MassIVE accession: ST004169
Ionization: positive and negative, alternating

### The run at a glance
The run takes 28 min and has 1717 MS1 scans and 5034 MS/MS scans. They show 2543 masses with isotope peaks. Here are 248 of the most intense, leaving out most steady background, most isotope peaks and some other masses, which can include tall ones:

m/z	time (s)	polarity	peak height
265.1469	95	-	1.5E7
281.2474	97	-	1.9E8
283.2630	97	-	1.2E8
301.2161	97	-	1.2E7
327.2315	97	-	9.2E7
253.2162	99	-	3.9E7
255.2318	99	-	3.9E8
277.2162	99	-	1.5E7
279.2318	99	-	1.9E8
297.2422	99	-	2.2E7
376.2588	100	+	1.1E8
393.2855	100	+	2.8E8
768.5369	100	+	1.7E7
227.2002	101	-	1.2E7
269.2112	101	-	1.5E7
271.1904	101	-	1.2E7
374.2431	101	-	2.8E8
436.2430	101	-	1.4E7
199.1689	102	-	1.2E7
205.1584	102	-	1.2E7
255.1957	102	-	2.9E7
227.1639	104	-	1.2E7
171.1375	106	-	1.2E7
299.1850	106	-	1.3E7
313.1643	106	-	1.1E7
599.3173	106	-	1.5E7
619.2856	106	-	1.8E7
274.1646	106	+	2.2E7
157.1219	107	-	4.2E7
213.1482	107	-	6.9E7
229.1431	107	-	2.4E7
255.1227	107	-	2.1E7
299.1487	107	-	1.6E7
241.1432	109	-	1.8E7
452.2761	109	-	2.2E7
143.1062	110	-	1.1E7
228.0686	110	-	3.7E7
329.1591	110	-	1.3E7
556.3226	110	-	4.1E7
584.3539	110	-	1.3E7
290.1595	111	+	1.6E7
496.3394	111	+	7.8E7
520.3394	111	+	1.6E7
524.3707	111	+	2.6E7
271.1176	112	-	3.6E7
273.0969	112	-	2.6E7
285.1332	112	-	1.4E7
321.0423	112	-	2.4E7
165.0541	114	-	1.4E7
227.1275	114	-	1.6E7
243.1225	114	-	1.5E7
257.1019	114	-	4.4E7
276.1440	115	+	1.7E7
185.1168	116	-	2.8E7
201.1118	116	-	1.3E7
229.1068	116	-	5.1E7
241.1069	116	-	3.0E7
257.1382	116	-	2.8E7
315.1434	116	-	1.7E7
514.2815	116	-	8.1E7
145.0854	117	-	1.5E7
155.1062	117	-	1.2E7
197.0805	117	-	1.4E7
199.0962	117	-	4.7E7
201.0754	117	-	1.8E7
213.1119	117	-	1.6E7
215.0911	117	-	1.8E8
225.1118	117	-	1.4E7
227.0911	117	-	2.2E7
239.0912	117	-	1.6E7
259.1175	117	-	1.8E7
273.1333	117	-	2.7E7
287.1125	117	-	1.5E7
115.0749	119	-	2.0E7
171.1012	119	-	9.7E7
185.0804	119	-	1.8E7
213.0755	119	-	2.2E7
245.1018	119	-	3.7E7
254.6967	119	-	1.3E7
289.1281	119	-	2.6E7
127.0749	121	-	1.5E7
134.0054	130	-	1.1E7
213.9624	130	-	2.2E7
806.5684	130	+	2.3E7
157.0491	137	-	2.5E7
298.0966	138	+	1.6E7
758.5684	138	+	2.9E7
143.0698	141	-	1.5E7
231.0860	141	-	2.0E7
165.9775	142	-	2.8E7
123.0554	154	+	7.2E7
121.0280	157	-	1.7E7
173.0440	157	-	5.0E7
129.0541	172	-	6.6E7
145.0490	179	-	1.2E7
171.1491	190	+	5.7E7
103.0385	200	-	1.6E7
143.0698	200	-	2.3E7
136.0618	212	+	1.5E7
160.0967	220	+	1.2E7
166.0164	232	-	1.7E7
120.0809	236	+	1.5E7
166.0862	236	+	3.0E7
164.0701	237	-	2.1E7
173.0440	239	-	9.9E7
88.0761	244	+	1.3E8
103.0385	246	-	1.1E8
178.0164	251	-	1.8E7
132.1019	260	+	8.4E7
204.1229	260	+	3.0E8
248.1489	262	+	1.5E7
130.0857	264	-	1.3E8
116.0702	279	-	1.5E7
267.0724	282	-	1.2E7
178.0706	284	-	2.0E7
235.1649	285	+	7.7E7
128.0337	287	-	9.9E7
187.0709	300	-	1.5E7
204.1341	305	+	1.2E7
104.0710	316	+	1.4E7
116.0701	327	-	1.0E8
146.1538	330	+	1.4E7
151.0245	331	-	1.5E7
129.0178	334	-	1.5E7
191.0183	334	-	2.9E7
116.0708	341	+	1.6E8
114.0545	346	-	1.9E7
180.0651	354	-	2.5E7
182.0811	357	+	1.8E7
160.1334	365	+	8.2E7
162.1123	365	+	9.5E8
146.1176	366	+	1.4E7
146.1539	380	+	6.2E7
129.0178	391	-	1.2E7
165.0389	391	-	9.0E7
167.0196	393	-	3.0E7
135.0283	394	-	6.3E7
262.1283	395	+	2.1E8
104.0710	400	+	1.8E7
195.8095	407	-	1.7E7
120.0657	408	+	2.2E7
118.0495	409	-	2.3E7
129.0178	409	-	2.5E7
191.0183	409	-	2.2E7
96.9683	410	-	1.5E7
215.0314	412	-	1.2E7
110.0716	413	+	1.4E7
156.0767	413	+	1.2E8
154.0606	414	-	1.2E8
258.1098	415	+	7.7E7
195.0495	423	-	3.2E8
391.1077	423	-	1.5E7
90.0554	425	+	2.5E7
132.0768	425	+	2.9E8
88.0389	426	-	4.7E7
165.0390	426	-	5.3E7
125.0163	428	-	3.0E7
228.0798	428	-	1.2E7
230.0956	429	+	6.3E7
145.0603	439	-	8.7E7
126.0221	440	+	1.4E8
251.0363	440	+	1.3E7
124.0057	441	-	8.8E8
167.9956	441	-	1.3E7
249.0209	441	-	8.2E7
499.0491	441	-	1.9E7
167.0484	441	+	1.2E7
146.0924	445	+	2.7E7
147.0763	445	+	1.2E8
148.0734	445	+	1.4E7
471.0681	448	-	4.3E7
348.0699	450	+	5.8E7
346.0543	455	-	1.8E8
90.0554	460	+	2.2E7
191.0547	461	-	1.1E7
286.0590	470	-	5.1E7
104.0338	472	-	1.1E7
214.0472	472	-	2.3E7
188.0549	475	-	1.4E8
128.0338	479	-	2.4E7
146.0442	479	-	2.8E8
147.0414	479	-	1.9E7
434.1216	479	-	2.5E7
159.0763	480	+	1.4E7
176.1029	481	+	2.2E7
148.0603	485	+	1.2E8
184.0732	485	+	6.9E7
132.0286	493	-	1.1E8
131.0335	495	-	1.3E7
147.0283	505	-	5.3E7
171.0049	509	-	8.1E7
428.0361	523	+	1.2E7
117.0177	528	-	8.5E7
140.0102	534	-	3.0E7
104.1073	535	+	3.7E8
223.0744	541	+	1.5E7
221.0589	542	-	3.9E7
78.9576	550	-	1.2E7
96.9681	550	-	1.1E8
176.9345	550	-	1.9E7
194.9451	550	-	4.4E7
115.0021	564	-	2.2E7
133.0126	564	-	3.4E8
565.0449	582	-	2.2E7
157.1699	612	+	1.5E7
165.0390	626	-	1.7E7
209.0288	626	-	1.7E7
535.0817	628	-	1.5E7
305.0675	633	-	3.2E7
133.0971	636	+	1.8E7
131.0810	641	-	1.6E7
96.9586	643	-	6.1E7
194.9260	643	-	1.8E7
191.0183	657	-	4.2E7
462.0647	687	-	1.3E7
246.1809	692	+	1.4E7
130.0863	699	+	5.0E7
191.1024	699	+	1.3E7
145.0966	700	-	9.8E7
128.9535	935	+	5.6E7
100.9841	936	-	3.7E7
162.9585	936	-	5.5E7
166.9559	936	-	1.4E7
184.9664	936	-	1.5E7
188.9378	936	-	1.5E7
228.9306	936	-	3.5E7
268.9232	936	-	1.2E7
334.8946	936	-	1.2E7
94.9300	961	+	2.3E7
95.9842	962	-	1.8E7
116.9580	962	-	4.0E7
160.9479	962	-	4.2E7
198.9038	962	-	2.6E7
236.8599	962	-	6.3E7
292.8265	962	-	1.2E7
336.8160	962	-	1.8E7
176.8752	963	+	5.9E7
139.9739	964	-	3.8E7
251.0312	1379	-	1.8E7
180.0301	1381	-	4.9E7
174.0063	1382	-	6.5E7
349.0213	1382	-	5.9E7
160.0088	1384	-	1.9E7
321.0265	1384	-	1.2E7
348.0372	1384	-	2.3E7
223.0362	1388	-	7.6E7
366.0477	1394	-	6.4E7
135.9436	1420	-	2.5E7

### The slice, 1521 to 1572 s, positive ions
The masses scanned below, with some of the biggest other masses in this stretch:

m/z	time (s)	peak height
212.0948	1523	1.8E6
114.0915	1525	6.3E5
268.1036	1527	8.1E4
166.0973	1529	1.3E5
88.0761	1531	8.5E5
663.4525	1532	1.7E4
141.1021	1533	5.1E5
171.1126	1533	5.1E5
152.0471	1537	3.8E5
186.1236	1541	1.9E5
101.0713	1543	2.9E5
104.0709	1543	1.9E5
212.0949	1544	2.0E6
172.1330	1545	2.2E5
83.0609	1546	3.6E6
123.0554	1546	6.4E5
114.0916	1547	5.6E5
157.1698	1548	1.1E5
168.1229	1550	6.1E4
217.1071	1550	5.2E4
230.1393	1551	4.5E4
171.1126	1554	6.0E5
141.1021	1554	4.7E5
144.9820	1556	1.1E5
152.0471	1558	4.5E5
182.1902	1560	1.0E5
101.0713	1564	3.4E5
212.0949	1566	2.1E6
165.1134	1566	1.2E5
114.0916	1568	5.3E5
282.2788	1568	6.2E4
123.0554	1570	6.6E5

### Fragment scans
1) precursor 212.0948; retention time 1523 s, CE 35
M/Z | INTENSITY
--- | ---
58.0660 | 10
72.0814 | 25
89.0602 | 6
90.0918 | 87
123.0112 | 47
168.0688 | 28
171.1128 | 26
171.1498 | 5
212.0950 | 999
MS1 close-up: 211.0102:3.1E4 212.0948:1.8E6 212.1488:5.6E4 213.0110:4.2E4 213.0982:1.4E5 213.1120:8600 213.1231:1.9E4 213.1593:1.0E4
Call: The ion is C7H18NO4S+.
Fragment ions:
212.0950 C7H18NO4S+ precursor
168.0688 C5H14NO3S+
123.0112 C3H7O3S+
90.0918 C4H12NO+
89.0602 C4H9O2+
72.0814 C4H10N+
58.0660 C3H8N+

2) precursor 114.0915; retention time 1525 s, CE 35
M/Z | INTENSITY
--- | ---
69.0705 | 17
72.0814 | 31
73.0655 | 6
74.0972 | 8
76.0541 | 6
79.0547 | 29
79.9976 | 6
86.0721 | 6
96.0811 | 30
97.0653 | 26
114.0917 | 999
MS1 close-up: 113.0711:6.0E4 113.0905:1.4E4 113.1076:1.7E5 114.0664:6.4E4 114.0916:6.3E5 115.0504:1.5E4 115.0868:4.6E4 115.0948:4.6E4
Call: The ion is C6H12NO+.
Fragment ions:
114.0917 C6H12NO+ precursor
97.0653 C6H9O+
96.0811 C6H10N+
79.0547 C6H7+
73.0655 C4H9O+
72.0814 C4H10N+
69.0705 C5H9+

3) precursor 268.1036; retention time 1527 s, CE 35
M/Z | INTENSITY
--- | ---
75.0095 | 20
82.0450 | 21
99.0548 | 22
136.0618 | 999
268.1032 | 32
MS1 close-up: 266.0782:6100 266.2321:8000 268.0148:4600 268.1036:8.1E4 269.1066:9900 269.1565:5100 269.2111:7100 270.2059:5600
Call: The ion is C10H14N5O4+.
Chance of each structure for C10H13N5O4 [M+H]+:
Adenosine, Nc1ncnc2c1ncn2C1OC(CO)C(O)C1O: 27%
2-(6-aminopurin-9-yl)-5-methoxyoxolane-3,4-diol, COC1OC(n2cnc3c(N)ncnc32)C(O)C1O: 4%
2-(hydroxymethyl)-5-(2-imino-1H-purin-9-yl)oxolane-3,4-diol, N=c1nc2c(c[nH]1)ncn2C1OC(CO)C(O)C1O: 4%
other: 65%
Fragment ions:
268.1032 C10H14N5O4+ precursor
136.0618 C5H6N5+

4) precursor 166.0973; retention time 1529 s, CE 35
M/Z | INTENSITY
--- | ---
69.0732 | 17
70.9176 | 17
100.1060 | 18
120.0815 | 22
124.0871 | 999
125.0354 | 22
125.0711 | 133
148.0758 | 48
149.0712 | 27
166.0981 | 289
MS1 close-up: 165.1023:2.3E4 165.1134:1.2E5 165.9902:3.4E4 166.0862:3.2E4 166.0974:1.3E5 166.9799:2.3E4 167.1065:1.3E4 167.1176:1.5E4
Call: Likely formula C8H11N3O ([M+H]+, ion C8H12N3O+).
Chance of each structure for C8H11N3O [M+H]+:
N-(2,5-dimethylpyrimidin-4-yl)acetamide, CC(=O)Nc1nc(C)ncc1C (in silico): 8%
N-(2,6-dimethylpyrimidin-4-yl)acetamide, CC(=O)Nc1cc(C)nc(C)n1 (in silico): 6%
N-(4,6-dimethylpyrimidin-2-yl)acetamide, CC(=O)Nc1nc(C)cc(C)n1: 6%
other: 80%
Fragment ions:
166.0981 C8H12N3O+ precursor
125.0711 C6H9N2O+
124.0871 C6H10N3+

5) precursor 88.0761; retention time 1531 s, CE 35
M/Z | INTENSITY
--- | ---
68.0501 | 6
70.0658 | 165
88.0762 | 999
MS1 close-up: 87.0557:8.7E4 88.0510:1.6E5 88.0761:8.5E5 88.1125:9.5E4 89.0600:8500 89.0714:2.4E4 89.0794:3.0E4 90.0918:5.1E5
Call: Likely formula C4H9NO ([M+H]+, ion C4H10NO+).
Chance of each structure:
2-(1-Aziridinyl)ethanol, OCCN1CC1 as [M+H]+: 9%
Morpholine, C1COCCN1 as [M+H]+: 6%
Diethanolamine, OCCNCCO as [M+H-H2O]+: 5%
pyrrolidin-3-ol, OC1CCNC1 as [M+H]+: 4%
other: 76%
Fragment ions:
88.0762 C4H10NO+ precursor
70.0658 C4H8N+

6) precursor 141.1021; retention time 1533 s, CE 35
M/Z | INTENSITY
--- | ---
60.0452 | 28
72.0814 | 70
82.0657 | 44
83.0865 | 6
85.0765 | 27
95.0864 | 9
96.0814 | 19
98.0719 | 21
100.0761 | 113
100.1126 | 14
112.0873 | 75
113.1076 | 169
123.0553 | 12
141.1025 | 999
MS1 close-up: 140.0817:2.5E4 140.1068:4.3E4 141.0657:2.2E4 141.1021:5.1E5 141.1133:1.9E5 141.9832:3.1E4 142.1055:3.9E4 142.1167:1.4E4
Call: The ion is C7H13N2O+.
Fragment ions:
141.1025 C7H13N2O+ precursor
113.1076 C6H13N2+
100.0761 C5H10NO+
96.0814 C6H10N+
85.0765 C4H9N2+
82.0657 C5H8N+
72.0814 C4H10N+
60.0452 C2H6NO+

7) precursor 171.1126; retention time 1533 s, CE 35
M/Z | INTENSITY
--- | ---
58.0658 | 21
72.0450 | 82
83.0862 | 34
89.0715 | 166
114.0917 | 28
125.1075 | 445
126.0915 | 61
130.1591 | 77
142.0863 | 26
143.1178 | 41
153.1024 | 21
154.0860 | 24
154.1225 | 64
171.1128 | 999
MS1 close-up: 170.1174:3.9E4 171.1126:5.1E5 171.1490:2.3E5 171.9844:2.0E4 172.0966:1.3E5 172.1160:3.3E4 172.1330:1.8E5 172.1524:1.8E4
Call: The ion is C8H15N2O2+.
Fragment ions:
171.1128 C8H15N2O2+ precursor
154.0860 C8H12NO2+
153.1024 C8H13N2O+
143.1178 C7H15N2O+
142.0863 C7H12NO2+
126.0915 C7H12NO+
125.1075 C7H13N2+
114.0917 C6H12NO+
89.0715 C3H9N2O+
83.0862 C6H11+
72.0450 C3H6NO+
58.0658 C3H8N+

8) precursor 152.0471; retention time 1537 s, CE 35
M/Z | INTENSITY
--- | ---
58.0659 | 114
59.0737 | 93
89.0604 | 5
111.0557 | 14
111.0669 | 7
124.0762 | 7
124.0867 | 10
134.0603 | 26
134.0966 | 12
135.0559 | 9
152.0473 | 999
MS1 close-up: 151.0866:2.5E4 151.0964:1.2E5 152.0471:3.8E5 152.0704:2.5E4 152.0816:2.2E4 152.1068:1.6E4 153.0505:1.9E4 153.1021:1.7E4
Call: The ion is C6H11KNO+. Another ion of the same compound would help confirm this.
Fragment ions:
152.0473 C6H11KNO+ precursor
58.0659 C3H8N+

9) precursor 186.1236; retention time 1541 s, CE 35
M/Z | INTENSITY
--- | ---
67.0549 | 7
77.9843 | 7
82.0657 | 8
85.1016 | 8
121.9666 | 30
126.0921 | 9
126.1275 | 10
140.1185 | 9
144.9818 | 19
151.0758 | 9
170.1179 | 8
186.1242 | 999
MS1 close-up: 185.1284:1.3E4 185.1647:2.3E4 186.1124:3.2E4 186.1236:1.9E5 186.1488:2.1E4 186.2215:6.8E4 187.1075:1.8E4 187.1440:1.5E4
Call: Losses from the precursor: CH2O2 to 140.1185. Low-mass fragments fit 85.1016 C6H13+, 67.0549 C5H7+.

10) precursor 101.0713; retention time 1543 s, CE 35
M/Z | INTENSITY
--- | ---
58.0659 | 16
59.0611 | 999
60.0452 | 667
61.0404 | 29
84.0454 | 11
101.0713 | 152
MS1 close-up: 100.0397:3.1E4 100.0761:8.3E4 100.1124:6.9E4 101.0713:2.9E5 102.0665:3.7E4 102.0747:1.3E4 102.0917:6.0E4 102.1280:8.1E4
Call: The ion is C4H9N2O+. Likely class: Carboxylic acids and derivatives.
Fragment ions:
101.0713 C4H9N2O+ precursor
60.0452 C2H6NO+
59.0611 C2H7N2+

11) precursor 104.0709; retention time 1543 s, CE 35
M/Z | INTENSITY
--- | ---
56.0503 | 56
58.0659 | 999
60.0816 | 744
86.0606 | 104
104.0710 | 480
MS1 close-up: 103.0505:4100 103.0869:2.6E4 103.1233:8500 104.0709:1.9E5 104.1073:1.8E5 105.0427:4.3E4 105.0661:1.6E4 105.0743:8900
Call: Likely formula C4H9NO2 ([M+H]+, ion C4H10NO2+).
Chance of each structure for C4H9NO2 [M+H]+:
2-hydroxybutanamide, CCC(O)C(N)=O: 7%
3-amino-1-hydroxybutan-2-one, CC(N)C(=O)CO: 5%
Dimethylglycine, CN(C)CC(=O)O: 4%
N-Ethylglycine, CCNCC(=O)O: 3%
other: 81%
Fragment ions:
104.0710 C4H10NO2+ precursor
86.0606 C4H8NO+
60.0816 C3H10N+
58.0659 C3H8N+
56.0503 C3H6N+

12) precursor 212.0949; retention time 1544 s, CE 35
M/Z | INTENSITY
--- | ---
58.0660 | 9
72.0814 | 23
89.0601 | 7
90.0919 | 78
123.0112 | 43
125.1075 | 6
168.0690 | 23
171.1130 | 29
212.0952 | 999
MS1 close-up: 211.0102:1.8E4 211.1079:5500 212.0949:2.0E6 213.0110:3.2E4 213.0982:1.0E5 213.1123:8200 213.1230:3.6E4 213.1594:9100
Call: The ion is C7H18NO4S+. Likely class: Organic sulfonic acids and derivatives.
Fragment ions:
212.0952 C7H18NO4S+ precursor
168.0690 C5H14NO3S+
123.0112 C3H7O3S+
90.0919 C4H12NO+
89.0601 C4H9O2+
72.0814 C4H10N+
58.0660 C3H8N+

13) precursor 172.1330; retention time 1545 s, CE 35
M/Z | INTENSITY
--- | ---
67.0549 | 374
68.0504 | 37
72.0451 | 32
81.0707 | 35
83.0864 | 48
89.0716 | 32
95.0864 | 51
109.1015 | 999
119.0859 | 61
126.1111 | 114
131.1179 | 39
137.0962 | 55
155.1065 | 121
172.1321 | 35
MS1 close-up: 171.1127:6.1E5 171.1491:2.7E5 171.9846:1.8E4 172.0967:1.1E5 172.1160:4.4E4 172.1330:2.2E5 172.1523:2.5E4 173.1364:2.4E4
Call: The ion is C9H18NO2+.
Fragment ions:
172.1321 C9H18NO2+ precursor
155.1065 C9H15O2+
137.0962 C9H13O+
119.0859 C9H11+
109.1015 C8H13+
95.0864 C7H11+
83.0864 C6H11+
67.0549 C5H7+

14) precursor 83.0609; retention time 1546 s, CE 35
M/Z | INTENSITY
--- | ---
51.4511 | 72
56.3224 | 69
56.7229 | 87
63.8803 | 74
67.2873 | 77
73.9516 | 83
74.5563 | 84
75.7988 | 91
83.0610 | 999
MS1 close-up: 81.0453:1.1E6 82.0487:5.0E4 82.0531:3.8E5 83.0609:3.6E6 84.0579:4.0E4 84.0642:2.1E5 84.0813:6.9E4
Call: Best ion formula, uncertain: C4H7N2+. Another ion of the same compound would help confirm this.

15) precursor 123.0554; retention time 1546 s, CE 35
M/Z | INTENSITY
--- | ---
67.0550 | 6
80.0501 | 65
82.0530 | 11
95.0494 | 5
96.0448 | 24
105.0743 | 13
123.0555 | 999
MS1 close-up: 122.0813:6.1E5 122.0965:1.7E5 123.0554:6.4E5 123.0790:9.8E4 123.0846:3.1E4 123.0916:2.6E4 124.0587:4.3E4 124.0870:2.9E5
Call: Tentatively Nicotinamide, NC(=O)c1cccnc1 or a related isomer (C6H6N2O, [M+H]+). Likely class: Pyridines and derivatives.
Chance of each structure for C6H6N2O [M+H]+:
Nicotinamide, NC(=O)c1cccnc1: 43%
Isonicotinamide, NC(=O)c1ccncc1: 5%
other: 52%
Fragment ions:
123.0555 C6H7N2O+ precursor
96.0448 C5H6NO+
80.0501 C5H6N+
67.0550 C5H7+

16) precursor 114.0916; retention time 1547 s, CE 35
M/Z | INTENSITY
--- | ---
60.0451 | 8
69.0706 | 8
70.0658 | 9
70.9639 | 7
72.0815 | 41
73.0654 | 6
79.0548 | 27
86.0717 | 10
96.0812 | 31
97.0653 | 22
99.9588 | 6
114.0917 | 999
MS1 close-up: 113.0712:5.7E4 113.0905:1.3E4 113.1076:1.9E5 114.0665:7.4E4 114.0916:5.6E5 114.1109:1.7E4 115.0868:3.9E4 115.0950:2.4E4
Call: The ion is C6H12NO+.
Fragment ions:
114.0917 C6H12NO+ precursor
97.0653 C6H9O+
96.0812 C6H10N+
79.0548 C6H7+
73.0654 C4H9O+
72.0815 C4H10N+
70.0658 C4H8N+
69.0706 C5H9+
60.0451 C2H6NO+

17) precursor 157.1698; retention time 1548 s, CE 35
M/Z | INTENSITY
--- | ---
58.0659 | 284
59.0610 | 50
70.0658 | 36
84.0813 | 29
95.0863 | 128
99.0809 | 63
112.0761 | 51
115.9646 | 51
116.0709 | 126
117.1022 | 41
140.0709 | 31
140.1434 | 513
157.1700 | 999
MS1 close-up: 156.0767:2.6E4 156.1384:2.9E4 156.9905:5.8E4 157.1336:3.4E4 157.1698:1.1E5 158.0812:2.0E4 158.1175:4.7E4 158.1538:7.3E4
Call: Likely formula C9H20N2 ([M+H]+, ion C9H21N2+).
Fragment ions:
157.1700 C9H21N2+ precursor
140.1434 C9H18N+
84.0813 C5H10N+
70.0658 C4H8N+
59.0610 C2H7N2+
58.0659 C3H8N+

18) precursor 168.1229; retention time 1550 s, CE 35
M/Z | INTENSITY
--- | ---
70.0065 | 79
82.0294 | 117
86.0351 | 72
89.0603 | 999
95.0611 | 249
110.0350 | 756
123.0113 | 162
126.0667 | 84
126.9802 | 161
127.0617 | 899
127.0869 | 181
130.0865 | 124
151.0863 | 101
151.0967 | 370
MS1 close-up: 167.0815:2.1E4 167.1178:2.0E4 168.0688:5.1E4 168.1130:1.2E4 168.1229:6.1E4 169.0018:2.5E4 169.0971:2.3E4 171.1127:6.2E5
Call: Tentatively Triethylene glycol, OCCOCCOCCO or a related isomer (C6H14O4, [M+NH4]+). The spectrum may be mixed.

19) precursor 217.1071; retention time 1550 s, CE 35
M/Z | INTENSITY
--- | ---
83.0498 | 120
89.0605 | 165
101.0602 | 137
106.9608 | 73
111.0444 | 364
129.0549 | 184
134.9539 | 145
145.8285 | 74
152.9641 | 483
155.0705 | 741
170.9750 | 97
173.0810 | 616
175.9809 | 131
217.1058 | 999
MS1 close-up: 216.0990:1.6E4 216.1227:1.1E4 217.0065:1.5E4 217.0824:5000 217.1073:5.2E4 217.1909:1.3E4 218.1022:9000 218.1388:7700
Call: Best ion formula, uncertain: C9H14N4NaO+.

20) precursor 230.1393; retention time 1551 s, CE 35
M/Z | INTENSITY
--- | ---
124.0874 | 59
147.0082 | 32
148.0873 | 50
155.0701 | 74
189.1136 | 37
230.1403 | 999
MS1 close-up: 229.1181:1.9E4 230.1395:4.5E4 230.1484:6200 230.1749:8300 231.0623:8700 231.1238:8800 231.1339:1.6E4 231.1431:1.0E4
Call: Best ion formula, uncertain: C12H16N5+. Another ion of the same compound would help confirm this.
Fragment ions:
230.1403 C12H16N5+ precursor
189.1136 C10H13N4+
148.0873 C8H10N3+
124.0874 C6H10N3+

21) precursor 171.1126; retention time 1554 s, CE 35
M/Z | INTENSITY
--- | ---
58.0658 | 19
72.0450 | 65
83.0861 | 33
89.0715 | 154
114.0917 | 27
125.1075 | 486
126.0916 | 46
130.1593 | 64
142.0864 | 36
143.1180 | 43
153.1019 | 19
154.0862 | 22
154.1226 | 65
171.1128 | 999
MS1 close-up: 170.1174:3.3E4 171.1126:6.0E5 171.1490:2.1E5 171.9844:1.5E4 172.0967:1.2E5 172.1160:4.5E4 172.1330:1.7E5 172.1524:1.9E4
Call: The ion is C8H15N2O2+.
Fragment ions:
171.1128 C8H15N2O2+ precursor
154.0862 C8H12NO2+
143.1180 C7H15N2O+
142.0864 C7H12NO2+
126.0916 C7H12NO+
125.1075 C7H13N2+
114.0917 C6H12NO+
89.0715 C3H9N2O+
83.0861 C6H11+
72.0450 C3H6NO+

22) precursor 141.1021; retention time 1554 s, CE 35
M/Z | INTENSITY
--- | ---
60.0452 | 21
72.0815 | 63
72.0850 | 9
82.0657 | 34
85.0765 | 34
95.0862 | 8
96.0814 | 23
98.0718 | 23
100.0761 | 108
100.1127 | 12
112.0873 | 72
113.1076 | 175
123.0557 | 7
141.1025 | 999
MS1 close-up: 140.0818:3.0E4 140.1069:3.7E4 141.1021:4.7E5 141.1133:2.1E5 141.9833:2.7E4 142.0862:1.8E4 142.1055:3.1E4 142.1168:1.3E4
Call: The ion is C7H13N2O+.
Fragment ions:
141.1025 C7H13N2O+ precursor
113.1076 C6H13N2+
100.0761 C5H10NO+
96.0814 C6H10N+
85.0765 C4H9N2+
82.0657 C5H8N+
72.0815 C4H10N+
60.0452 C2H6NO+

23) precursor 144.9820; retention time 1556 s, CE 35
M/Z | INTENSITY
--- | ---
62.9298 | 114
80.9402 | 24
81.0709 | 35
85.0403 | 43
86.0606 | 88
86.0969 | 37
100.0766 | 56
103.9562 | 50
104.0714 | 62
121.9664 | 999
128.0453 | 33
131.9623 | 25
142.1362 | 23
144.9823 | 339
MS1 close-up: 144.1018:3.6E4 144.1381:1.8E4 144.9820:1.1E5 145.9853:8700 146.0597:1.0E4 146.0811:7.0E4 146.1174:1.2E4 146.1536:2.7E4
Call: Likely inorganic or metal-containing ion.

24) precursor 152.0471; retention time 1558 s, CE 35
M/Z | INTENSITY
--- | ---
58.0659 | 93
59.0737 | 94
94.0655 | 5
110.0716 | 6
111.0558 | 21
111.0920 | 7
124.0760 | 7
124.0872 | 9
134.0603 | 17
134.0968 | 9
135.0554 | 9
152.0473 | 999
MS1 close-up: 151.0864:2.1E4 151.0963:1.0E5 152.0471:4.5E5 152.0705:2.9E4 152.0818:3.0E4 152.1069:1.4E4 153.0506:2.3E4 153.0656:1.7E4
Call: The ion is C6H11KNO+. Another ion of the same compound would help confirm this.
Fragment ions:
152.0473 C6H11KNO+ precursor
94.0655 C6H8N+
58.0659 C3H8N+

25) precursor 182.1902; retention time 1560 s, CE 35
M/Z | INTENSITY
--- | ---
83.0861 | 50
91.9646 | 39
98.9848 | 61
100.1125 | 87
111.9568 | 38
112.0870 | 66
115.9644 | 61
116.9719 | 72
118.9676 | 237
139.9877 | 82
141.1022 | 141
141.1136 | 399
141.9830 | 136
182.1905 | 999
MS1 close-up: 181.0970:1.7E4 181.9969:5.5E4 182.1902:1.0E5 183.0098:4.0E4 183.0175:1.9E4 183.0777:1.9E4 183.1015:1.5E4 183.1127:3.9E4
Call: Best ion formula, uncertain: C12H24N+.

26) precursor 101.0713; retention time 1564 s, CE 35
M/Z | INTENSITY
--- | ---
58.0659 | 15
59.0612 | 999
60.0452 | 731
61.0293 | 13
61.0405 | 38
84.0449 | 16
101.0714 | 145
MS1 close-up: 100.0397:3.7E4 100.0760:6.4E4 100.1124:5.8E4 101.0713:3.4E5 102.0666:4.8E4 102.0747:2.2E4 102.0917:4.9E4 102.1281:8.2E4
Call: The ion is C4H9N2O+.
Fragment ions:
101.0714 C4H9N2O+ precursor
60.0452 C2H6NO+
59.0612 C2H7N2+

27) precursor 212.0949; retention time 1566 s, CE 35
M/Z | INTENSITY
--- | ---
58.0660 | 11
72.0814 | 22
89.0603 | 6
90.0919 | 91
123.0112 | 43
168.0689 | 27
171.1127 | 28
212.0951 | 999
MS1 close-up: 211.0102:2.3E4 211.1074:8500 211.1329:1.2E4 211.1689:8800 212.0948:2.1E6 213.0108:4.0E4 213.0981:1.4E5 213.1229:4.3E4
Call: The ion is C7H18NO4S+.
Fragment ions:
212.0951 C7H18NO4S+ precursor
168.0689 C5H14NO3S+
123.0112 C3H7O3S+
90.0919 C4H12NO+
89.0603 C4H9O2+
72.0814 C4H10N+
58.0660 C3H8N+

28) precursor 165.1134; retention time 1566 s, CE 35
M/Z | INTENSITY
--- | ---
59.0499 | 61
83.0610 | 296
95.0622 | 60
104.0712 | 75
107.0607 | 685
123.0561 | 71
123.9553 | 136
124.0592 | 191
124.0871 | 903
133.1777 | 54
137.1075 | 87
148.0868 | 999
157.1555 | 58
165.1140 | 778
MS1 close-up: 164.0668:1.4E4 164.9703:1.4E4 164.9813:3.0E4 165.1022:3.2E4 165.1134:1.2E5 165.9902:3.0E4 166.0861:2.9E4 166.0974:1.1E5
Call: The ion is C8H13N4+.
Fragment ions:
165.1140 C8H13N4+ precursor
148.0868 C8H10N3+
124.0871 C6H10N3+
107.0607 C6H7N2+
95.0622 C5H7N2+
83.0610 C4H7N2+

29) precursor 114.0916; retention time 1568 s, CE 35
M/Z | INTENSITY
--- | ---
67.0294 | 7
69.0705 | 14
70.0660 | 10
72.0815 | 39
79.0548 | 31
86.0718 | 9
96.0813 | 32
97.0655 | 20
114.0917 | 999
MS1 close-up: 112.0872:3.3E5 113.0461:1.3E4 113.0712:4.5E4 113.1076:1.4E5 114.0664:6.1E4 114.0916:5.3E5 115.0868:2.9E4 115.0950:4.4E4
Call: The ion is C6H12NO+.
Fragment ions:
114.0917 C6H12NO+ precursor
97.0655 C6H9O+
96.0813 C6H10N+
79.0548 C6H7+
72.0815 C4H10N+
70.0660 C4H8N+
69.0705 C5H9+

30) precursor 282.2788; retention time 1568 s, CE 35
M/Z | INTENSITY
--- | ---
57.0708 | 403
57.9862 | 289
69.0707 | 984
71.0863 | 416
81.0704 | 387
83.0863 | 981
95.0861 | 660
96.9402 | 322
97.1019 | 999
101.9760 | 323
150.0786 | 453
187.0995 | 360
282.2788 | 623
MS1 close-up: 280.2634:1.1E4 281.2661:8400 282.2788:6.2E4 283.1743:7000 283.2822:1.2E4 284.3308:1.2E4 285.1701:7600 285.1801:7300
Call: The ion is C18H36NO+.
Fragment ions:
282.2788 C18H36NO+ precursor
97.1019 C7H13+
95.0861 C7H11+
83.0863 C6H11+
81.0704 C6H9+
71.0863 C5H11+
69.0707 C5H9+
57.0708 C4H9+

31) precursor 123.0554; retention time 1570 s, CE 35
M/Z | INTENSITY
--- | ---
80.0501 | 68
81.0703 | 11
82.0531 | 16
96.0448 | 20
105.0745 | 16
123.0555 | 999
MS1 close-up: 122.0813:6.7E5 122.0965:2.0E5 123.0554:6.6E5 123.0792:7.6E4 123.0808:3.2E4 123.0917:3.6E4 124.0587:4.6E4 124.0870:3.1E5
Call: Likely formula C6H6N2O ([M+H]+, ion C6H7N2O+).
Fragment ions:
123.0555 C6H7N2O+ precursor
96.0448 C5H6NO+
80.0501 C5H6N+

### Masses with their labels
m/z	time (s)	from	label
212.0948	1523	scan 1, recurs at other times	C7H18NO4S+ (perhaps background, or a peak's tail)
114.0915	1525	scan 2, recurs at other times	C6H12NO+ (perhaps background, or a peak's tail)
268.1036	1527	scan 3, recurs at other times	C10H14N5O4+ (perhaps background, or a peak's tail)
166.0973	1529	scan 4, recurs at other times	probably C8H11N3O [M+H]+ (perhaps background, or a peak's tail)
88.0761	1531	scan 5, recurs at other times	probably C4H9NO [M+H]+ (perhaps background, or a peak's tail)
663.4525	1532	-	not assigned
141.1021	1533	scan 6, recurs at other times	C7H13N2O+ (perhaps background, or a peak's tail)
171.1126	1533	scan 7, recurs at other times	C8H15N2O2+ (perhaps background, or a peak's tail)
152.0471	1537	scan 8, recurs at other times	probably C6H11KNO+ (perhaps background, or a peak's tail)
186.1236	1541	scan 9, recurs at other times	not assigned (perhaps background, or a peak's tail)
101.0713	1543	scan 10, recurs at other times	C4H9N2O+ (perhaps background, or a peak's tail)
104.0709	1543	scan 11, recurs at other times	probably C4H9NO2 [M+H]+ (perhaps background, or a peak's tail)
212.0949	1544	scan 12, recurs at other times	C7H18NO4S+ (perhaps background, or a peak's tail)
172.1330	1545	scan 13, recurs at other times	C9H18NO2+ (perhaps background, or a peak's tail)
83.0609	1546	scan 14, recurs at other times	tentatively C4H7N2+ (perhaps background, or a peak's tail)
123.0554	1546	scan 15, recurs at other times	tentatively Nicotinamide or an isomer, C6H6N2O [M+H]+ (perhaps background, or a peak's tail)
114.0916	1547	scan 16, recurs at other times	C6H12NO+ (perhaps background, or a peak's tail)
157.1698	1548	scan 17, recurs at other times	probably C9H20N2 [M+H]+ (perhaps background, or a peak's tail)
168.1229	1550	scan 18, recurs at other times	tentatively Triethylene glycol or an isomer, C6H14O4 [M+NH4]+ (the spectrum may be mixed), usually a lab contaminant (perhaps background, or a peak's tail)
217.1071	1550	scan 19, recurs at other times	tentatively C9H14N4NaO+ (perhaps background, or a peak's tail)
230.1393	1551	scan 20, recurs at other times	tentatively C12H16N5+ (perhaps background, or a peak's tail)
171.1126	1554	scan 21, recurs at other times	C8H15N2O2+ (perhaps background, or a peak's tail)
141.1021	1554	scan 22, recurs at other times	C7H13N2O+ (perhaps background, or a peak's tail)
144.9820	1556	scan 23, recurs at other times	probably an inorganic or metal-containing ion (perhaps background, or a peak's tail)
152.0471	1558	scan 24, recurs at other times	probably C6H11KNO+ (perhaps background, or a peak's tail)
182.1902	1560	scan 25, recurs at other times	tentatively C12H24N+ (perhaps background, or a peak's tail)
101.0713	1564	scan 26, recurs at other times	C4H9N2O+ (perhaps background, or a peak's tail)
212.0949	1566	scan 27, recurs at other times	C7H18NO4S+ (perhaps background, or a peak's tail)
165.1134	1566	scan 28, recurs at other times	C8H13N4+ (perhaps background, or a peak's tail)
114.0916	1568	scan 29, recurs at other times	C6H12NO+ (perhaps background, or a peak's tail)
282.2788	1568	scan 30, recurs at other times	C18H36NO+ (perhaps background, or a peak's tail)
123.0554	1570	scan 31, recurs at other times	probably C6H6N2O [M+H]+ (perhaps background, or a peak's tail)